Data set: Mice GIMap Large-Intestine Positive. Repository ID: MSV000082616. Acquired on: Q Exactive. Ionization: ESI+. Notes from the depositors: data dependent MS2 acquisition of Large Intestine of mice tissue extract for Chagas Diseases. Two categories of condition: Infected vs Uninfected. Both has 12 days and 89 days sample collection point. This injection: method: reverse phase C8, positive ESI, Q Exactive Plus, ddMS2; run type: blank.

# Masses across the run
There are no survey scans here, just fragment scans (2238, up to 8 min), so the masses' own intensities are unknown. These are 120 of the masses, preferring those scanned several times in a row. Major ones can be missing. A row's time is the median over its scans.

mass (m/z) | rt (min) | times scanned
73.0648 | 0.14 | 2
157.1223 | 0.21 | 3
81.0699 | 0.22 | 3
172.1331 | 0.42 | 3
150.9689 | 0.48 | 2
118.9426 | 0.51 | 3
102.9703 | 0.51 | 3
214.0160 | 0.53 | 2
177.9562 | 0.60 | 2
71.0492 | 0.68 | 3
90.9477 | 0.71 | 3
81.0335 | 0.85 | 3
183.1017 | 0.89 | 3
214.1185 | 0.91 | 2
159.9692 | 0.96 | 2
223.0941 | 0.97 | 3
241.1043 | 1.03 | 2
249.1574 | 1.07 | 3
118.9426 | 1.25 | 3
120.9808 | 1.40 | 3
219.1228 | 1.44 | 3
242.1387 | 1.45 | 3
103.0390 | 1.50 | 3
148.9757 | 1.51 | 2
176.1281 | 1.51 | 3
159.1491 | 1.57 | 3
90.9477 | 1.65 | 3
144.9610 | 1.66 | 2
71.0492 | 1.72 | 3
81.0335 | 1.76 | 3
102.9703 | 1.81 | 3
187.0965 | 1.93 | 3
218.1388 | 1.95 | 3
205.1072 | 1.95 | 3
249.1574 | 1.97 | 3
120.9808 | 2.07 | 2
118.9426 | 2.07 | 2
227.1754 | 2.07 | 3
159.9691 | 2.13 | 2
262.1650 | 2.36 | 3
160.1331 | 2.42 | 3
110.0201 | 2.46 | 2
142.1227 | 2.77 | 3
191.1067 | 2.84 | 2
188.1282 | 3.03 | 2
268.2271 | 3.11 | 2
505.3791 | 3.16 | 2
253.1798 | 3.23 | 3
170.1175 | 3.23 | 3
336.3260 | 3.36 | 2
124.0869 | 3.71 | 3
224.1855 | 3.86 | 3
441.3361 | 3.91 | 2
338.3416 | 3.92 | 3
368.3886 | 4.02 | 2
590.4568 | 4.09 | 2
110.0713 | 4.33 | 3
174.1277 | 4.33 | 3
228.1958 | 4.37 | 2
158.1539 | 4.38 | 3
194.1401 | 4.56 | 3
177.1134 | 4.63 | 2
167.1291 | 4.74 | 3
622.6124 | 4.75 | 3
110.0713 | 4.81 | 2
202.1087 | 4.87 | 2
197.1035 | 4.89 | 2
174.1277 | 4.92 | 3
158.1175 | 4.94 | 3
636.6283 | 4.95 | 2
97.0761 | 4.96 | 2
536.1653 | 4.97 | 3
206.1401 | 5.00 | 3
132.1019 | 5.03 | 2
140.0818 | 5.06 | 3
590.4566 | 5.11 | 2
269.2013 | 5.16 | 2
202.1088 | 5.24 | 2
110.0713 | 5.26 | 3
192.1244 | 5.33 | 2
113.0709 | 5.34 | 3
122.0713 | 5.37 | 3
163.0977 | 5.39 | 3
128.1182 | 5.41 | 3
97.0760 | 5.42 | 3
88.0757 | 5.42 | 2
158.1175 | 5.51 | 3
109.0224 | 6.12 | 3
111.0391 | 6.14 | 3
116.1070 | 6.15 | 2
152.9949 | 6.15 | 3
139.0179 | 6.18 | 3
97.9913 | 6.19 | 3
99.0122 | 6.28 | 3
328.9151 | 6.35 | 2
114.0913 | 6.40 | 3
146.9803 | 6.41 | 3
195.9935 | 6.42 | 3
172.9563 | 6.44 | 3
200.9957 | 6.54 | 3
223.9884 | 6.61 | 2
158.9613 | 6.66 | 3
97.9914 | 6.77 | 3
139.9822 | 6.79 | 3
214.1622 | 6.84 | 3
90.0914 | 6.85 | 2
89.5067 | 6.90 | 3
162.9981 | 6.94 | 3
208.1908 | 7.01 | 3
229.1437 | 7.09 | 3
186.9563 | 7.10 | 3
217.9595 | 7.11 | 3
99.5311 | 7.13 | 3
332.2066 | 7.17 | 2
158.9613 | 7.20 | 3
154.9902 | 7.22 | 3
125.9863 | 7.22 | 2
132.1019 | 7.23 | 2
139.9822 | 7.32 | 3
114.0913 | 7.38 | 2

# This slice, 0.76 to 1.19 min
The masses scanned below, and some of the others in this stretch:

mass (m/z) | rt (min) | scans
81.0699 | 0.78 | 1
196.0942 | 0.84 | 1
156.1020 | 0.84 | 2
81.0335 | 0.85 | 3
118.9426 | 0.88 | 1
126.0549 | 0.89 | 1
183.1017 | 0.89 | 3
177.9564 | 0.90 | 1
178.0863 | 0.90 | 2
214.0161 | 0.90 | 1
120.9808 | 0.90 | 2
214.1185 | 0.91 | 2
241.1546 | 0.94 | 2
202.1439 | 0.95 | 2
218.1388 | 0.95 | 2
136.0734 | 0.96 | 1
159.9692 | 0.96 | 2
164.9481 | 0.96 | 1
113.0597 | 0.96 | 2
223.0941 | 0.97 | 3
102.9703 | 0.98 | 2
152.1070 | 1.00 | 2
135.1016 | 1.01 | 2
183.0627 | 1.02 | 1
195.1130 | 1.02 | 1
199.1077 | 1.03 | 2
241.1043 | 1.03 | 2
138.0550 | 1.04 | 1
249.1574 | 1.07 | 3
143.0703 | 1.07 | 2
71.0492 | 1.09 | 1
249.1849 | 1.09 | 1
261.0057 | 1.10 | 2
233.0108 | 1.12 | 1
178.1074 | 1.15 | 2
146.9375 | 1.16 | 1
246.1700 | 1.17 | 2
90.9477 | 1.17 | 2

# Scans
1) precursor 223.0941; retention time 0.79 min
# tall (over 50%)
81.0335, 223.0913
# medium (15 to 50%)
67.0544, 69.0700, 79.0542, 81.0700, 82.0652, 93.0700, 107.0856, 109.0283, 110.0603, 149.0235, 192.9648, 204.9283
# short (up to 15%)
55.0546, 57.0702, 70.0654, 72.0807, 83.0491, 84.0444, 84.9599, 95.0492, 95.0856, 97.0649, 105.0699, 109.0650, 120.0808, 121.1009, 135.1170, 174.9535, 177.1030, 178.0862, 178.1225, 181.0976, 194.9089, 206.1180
By mass alone: 121.1009 C9H13+, 120.0808 C8H10N+, 109.0650 C7H9O+, 107.0856 C8H11+, 97.0649 C6H9O+, 95.0856 C7H11+, 95.0492 C6H7O+, 93.0700 C7H9+, 84.0444 C4H6NO+, 83.0491 C5H7O+, 82.0652 C5H8N+, 81.0700 C6H9+, 81.0335 C5H5O+, 79.0542 C6H7+, 72.0807 C4H10N+, 70.0654 C4H8N+, 69.0700 C5H9+, 67.0544 C5H7+, 57.0702 C4H9+, 55.0546 C4H7+. Commonly read as 70.0654 (proline immonium), though other structures fit. Formula: undetermined. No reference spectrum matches.

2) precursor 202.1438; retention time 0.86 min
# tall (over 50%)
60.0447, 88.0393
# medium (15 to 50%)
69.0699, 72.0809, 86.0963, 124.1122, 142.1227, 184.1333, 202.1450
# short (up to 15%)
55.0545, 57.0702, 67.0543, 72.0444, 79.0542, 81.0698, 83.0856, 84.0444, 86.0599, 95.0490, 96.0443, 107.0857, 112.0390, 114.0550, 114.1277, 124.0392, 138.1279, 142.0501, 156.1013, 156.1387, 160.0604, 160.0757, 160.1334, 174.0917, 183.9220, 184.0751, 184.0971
Ion formula C10H20NO3+; adduct and structure open.
Assigned peaks: 55.0545 = C4H7+ (C6H13NO3 lost) | 57.0702 = C4H9+ (C6H11NO3 lost) | 60.0447 = C2H6NO+ (C8H14O2 lost) | 67.0543 = C5H7+ (C5H13NO3 lost) | 69.0699 = C5H9+ (C5H11NO3 lost) | 72.0444 = C3H6NO+ (C7H14O2 lost) | 72.0809 = C4H10N+ (C6H10O3 lost) | 79.0542 = C6H7+ | 81.0698 = C6H9+ (C4H11NO3 lost) | 83.0856 = C6H11+ (C4H9NO3 lost) | 84.0444 = C4H6NO+ (C6H14O2 lost) | 86.0599 = C4H8NO+ (C6H12O2 lost) | 86.0963 = C5H12N+ (C5H8O3 lost) | 88.0393 = C3H6NO2+ (C7H14O lost) | 95.0490 = C6H7O+ | 96.0443 = C5H6NO+ | 107.0857 = C8H11+ | 114.0550 = C5H8NO2+ (C5H12O lost) | 114.1277 = C7H16N+ (C3H4O3 lost) | 124.1122 = C8H14N+ (C2H6O3 lost) | 138.1279 = C9H16N+ (CH2O2 + H2O lost) | 142.1227 = C8H16NO+ (C2H4O2 lost) | 156.1013 = C8H14NO2+ (C2H6O lost) | 156.1387 = C9H18NO+ (CH2O2 lost) | 160.1334 = C8H18NO2+ (C2H2O lost) | 184.1333 = C10H18NO2+ (H2O lost) | 202.1450 = C10H20NO3+ (precursor)

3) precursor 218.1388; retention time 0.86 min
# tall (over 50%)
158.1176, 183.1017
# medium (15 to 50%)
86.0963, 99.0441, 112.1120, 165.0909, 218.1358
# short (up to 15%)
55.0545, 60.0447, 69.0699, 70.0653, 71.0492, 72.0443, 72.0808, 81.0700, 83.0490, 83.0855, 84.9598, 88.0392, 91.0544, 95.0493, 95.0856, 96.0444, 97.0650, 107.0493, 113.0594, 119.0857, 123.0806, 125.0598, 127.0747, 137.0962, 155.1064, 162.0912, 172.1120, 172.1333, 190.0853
Ion formula C10H20NO4+; adduct and structure open.
Assigned peaks: 55.0545 = C4H7+ (C6H13NO4 lost) | 60.0447 = C2H6NO+ (C8H14O3 lost) | 71.0492 = C4H7O+ (C6H13NO3 lost) | 72.0443 = C3H6NO+ (C7H14O3 lost) | 72.0808 = C4H10N+ (C6H10O4 lost) | 81.0700 = C6H9+ (C4H11NO4 lost) | 86.0963 = C5H12N+ (C5H8O4 lost) | 88.0392 = C3H6NO2+ (C7H14O2 lost) | 91.0544 = C7H7+ | 95.0856 = C7H11+ (C3H9NO4 lost) | 99.0441 = C5H7O2+ (C5H13NO2 lost) | 112.1120 = C7H14N+ (C3H6O4 lost) | 113.0594 = C6H9O2+ (C4H11NO2 lost) | 119.0857 = C9H11+ | 123.0806 = C8H11O+ | 125.0598 = C7H9O2+ | 127.0747 = C7H11O2+ (C3H9NO2 lost) | 137.0962 = C9H13O+ | 155.1064 = C9H15O2+ (CH5NO2 lost) | 158.1176 = C8H16NO2+ (C2H4O2 lost) | 165.0909 = C10H13O2+ (2 H2O + NH3 lost) | 172.1333 = C9H18NO2+ (CH2O2 lost) | 183.1017 = C10H15O3+ (H2O + NH3 lost)

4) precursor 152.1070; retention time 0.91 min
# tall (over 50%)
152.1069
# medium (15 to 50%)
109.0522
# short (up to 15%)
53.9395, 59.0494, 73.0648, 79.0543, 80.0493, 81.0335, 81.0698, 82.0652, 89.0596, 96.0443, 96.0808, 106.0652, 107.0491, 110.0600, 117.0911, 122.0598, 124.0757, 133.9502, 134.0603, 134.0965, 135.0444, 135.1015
C9H14NO+; most likely C9H13NO as [M+H]+. No structure assigned.
Assigned peaks: 59.0494 = C3H7O+ (C6H7N lost) | 73.0648 = C4H9O+ (C5H5N lost) | 79.0543 = C6H7+ (C3H7NO lost) | 80.0493 = C5H6N+ (C4H8O lost) | 81.0335 = C5H5O+ (C4H9N lost) | 81.0698 = C6H9+ (C3H5NO lost) | 82.0652 = C5H8N+ (C4H6O lost) | 96.0443 = C5H6NO+ (C4H8 lost) | 96.0808 = C6H10N+ (C3H4O lost) | 106.0652 = C7H8N+ (C2H6O lost) | 107.0491 = C7H7O+ (C2H7N lost) | 109.0522 = C6H7NO+• | 110.0600 = C6H8NO+ (C3H6 lost) | 122.0598 = C7H8NO+ (C2H6 lost) | 124.0757 = C7H10NO+ (C2H4 lost) | 152.1069 = C9H14NO+ (precursor)

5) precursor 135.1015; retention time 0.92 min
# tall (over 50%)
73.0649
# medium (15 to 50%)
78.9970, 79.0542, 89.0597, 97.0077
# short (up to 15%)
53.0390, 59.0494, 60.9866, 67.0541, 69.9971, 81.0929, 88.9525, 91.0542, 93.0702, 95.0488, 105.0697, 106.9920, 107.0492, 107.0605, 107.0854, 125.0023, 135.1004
[M+H]+ of C6H14O3; best candidate, uncertain: 2-(2-Ethoxyethoxy)ethanol, CCOCCOCCO.

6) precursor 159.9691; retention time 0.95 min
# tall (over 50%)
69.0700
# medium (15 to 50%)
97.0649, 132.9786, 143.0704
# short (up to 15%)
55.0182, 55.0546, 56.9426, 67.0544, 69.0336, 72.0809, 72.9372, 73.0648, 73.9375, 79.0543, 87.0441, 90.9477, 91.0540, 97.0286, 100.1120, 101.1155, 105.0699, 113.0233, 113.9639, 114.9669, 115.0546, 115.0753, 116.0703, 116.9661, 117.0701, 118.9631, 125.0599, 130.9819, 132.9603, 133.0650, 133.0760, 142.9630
Reads as inorganic or metal-containing ion. A better scan would help confirm this.

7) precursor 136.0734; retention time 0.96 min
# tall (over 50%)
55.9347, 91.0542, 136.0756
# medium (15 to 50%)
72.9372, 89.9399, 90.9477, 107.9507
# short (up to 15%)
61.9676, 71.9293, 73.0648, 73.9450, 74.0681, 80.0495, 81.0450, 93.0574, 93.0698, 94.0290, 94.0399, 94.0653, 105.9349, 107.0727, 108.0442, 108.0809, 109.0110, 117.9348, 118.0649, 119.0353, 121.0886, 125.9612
Ion formula C8H10NO+; adduct and structure open.

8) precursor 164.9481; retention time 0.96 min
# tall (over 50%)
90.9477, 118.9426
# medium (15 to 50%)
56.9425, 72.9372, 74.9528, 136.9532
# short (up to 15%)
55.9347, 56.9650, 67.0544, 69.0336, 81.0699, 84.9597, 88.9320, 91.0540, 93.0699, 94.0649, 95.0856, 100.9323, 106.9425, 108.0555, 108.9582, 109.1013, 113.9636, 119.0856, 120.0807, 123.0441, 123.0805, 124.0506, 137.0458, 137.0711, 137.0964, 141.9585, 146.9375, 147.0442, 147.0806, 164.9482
Reads as inorganic or metal-containing ion.

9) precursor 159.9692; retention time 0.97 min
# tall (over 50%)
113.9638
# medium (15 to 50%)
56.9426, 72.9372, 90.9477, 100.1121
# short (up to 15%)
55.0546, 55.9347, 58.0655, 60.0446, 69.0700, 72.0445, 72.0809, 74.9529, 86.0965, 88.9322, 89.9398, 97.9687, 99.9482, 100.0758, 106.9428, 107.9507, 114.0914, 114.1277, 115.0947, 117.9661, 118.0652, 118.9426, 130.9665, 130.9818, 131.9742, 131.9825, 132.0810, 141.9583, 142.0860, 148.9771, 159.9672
Reads as inorganic or metal-containing ion.

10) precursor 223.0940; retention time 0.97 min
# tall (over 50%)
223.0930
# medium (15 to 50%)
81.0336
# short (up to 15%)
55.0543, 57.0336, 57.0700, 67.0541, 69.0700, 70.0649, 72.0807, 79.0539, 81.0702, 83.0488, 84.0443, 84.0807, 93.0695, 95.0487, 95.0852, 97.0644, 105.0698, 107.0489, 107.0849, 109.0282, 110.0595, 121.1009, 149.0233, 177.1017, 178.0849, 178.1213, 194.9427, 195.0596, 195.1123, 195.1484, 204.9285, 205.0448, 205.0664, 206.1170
By mass alone: 121.1009 C9H13+, 97.0644 C6H9O+, 95.0852 C7H11+, 95.0487 C6H7O+, 93.0695 C7H9+, 84.0807 C5H10N+, 84.0443 C4H6NO+, 83.0488 C5H7O+, 81.0702 C6H9+, 81.0336 C5H5O+, 79.0539 C6H7+, 72.0807 C4H10N+, 70.0649 C4H8N+, 69.0700 C5H9+, 67.0541 C5H7+, 57.0700 C4H9+, 57.0336 C3H5O+, 55.0543 C4H7+. Commonly read as 70.0649 (proline immonium), though other structures fit. Formula: undetermined. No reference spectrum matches.

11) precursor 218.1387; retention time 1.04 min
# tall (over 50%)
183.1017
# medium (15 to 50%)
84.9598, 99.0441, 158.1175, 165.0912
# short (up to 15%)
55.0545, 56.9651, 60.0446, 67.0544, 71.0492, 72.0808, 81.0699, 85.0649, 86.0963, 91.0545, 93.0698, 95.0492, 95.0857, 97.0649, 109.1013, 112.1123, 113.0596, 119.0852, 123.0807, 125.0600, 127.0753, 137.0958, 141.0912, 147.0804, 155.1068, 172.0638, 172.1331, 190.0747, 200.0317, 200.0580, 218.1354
Ion formula C10H20NO4+; adduct and structure open.
Assigned peaks: 71.0492 = C4H7O+ (C6H13NO3 lost) | 81.0699 = C6H9+ (C4H11NO4 lost) | 95.0857 = C7H11+ (C3H9NO4 lost) | 97.0649 = C6H9O+ (C4H11NO3 lost) | 99.0441 = C5H7O2+ (C5H13NO2 lost) | 119.0852 = C9H11+ | 123.0807 = C8H11O+ | 125.0600 = C7H9O2+ | 127.0753 = C7H11O2+ (C3H9NO2 lost) | 137.0958 = C9H13O+ | 141.0912 = C8H13O2+ (C2H7NO2 lost) | 147.0804 = C10H11O+ | 155.1068 = C9H15O2+ (CH5NO2 lost) | 158.1175 = C8H16NO2+ (C2H4O2 lost) | 165.0912 = C10H13O2+ (2 H2O + NH3 lost) | 172.1331 = C9H18NO2+ (CH2O2 lost) | 183.1017 = C10H15O3+ (H2O + NH3 lost)

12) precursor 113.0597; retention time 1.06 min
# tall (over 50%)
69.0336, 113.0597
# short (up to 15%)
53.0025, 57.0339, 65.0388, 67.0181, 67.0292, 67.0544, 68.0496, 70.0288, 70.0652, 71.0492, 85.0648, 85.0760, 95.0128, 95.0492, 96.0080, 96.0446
Ion formula C6H9O2+; adduct and structure open.
Assigned peaks: 53.0025 = C3HO+ (C3H8O lost) | 57.0339 = C3H5O+ (C3H4O lost) | 67.0544 = C5H7+ (CH2O2 lost) | 69.0336 = C4H5O+ (C2H4O lost) | 95.0492 = C6H7O+ (H2O lost) | 113.0597 = C6H9O2+ (precursor)

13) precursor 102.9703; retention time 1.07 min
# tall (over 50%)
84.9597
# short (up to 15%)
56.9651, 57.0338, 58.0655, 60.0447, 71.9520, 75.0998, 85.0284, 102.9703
Losses from the precursor: H2O to 84.9597, CH2O2 to 56.9651. Formula: undetermined. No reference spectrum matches.

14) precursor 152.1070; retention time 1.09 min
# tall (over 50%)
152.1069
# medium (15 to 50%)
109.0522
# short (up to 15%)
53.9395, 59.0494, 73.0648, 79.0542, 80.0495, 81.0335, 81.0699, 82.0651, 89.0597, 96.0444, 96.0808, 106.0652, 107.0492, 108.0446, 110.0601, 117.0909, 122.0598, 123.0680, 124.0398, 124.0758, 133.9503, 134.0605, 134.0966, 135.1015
C9H14NO+; most likely C9H13NO as [M+H]+. No structure assigned.
Assigned peaks: 59.0494 = C3H7O+ (C6H7N lost) | 73.0648 = C4H9O+ (C5H5N lost) | 79.0542 = C6H7+ (C3H7NO lost) | 81.0335 = C5H5O+ (C4H9N lost) | 81.0699 = C6H9+ (C3H5NO lost) | 82.0651 = C5H8N+ (C4H6O lost) | 96.0444 = C5H6NO+ (C4H8 lost) | 96.0808 = C6H10N+ (C3H4O lost) | 106.0652 = C7H8N+ (C2H6O lost) | 107.0492 = C7H7O+ (C2H7N lost) | 109.0522 = C6H7NO+• | 110.0601 = C6H8NO+ (C3H6 lost) | 122.0598 = C7H8NO+ (C2H6 lost) | 124.0758 = C7H10NO+ (C2H4 lost) | 152.1069 = C9H14NO+ (precursor)

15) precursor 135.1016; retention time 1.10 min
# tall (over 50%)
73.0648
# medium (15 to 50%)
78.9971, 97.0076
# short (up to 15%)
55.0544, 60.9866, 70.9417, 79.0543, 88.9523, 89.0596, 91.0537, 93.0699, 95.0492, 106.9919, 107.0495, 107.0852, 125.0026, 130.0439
[M+H]+ of C6H14O3; best candidate, uncertain: 2-(2-Ethoxyethoxy)ethanol, CCOCCOCCO.
Chance of each structure for C6H14O3 [M+H]+: 2-(2-Ethoxyethoxy)ethanol, CCOCCOCCO (0.60) | other (0.40)
Assigned peaks: 73.0648 = C4H9O+ (C2H6O2 lost) | 89.0596 = C4H9O2+ (C2H6O lost)

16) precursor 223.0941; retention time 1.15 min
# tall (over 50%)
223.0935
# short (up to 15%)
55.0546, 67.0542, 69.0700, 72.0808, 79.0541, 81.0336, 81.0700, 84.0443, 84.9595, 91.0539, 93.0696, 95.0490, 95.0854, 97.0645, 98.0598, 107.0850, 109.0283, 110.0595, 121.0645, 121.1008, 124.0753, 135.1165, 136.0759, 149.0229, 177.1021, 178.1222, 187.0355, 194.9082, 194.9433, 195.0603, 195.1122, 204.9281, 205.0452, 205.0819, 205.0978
Ion formula C10H16NaO4+; adduct and structure open. This ion alone may not settle the call.
Assigned peaks: 55.0546 = C4H7+ (C6H9NaO4 lost) | 67.0542 = C5H7+ (C5H9NaO4 lost) | 69.0700 = C5H9+ (C5H7NaO4 lost) | 79.0541 = C6H7+ (C4H9NaO4 lost) | 81.0336 = C5H5O+ (C5H11NaO3 lost) | 81.0700 = C6H9+ (C4H7NaO4 lost) | 91.0539 = C7H7+ | 93.0696 = C7H9+ (C3H7NaO4 lost) | 95.0490 = C6H7O+ (C4H9NaO3 lost) | 95.0854 = C7H11+ (C3H5NaO4 lost) | 97.0645 = C6H9O+ (C4H7NaO3 lost) | 107.0850 = C8H11+ (C2H5NaO4 lost) | 109.0283 = C6H5O2+ | 121.0645 = C8H9O+ | 121.1008 = C9H13+ (CH3NaO4 lost) | 223.0935 = C10H16NaO4+ (precursor)

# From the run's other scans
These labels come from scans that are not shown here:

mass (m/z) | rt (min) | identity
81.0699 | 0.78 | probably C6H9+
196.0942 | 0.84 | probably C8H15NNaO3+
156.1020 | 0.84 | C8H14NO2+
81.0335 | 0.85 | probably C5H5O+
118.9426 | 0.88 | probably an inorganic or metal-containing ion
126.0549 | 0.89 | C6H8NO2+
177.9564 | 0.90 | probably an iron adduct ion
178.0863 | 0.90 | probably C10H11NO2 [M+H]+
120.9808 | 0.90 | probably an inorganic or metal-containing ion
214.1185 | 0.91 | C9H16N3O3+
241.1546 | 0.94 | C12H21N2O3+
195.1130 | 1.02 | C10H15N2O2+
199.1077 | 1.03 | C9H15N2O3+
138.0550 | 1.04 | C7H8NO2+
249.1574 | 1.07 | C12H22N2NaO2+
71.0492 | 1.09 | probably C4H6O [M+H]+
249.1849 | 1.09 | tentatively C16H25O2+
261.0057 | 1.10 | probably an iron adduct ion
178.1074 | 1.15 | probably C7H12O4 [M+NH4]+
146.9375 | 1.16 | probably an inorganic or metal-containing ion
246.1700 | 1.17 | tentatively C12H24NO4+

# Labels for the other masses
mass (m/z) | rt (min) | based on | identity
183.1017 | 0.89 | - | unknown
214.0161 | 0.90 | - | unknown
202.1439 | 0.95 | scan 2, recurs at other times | C10H20NO3+ (perhaps background, or a peak's tail)
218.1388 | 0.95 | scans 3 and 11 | C10H20NO4+
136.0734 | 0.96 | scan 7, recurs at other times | probably C8H10NO+ (perhaps background, or a peak's tail)
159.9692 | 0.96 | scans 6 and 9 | probably an inorganic or metal-containing ion
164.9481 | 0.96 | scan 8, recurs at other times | probably an inorganic or metal-containing ion (perhaps background, or a peak's tail)
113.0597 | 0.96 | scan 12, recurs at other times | C6H9O2+ (perhaps background, or a peak's tail)
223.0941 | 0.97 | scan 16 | probably C10H16NaO4+
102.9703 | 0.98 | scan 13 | unknown
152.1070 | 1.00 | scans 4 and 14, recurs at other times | probably C9H13NO [M+H]+ (perhaps background, or a peak's tail)
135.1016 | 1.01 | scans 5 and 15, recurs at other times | tentatively 2-(2-Ethoxyethoxy)ethanol, C6H14O3 [M+H]+, usually a lab contaminant (perhaps background, or a peak's tail)
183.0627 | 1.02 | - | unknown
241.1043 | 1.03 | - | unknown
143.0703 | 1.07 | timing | probably [M+H-H2O]+ of the molecule that gives 178.1074 (C7H12O4)
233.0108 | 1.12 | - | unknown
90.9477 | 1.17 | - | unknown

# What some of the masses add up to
- At 1.15 min, 2 masses probably come from one molecule, C7H12O4: 178.1074 [M+NH4]+ and 143.0703 [M+H-H2O]+.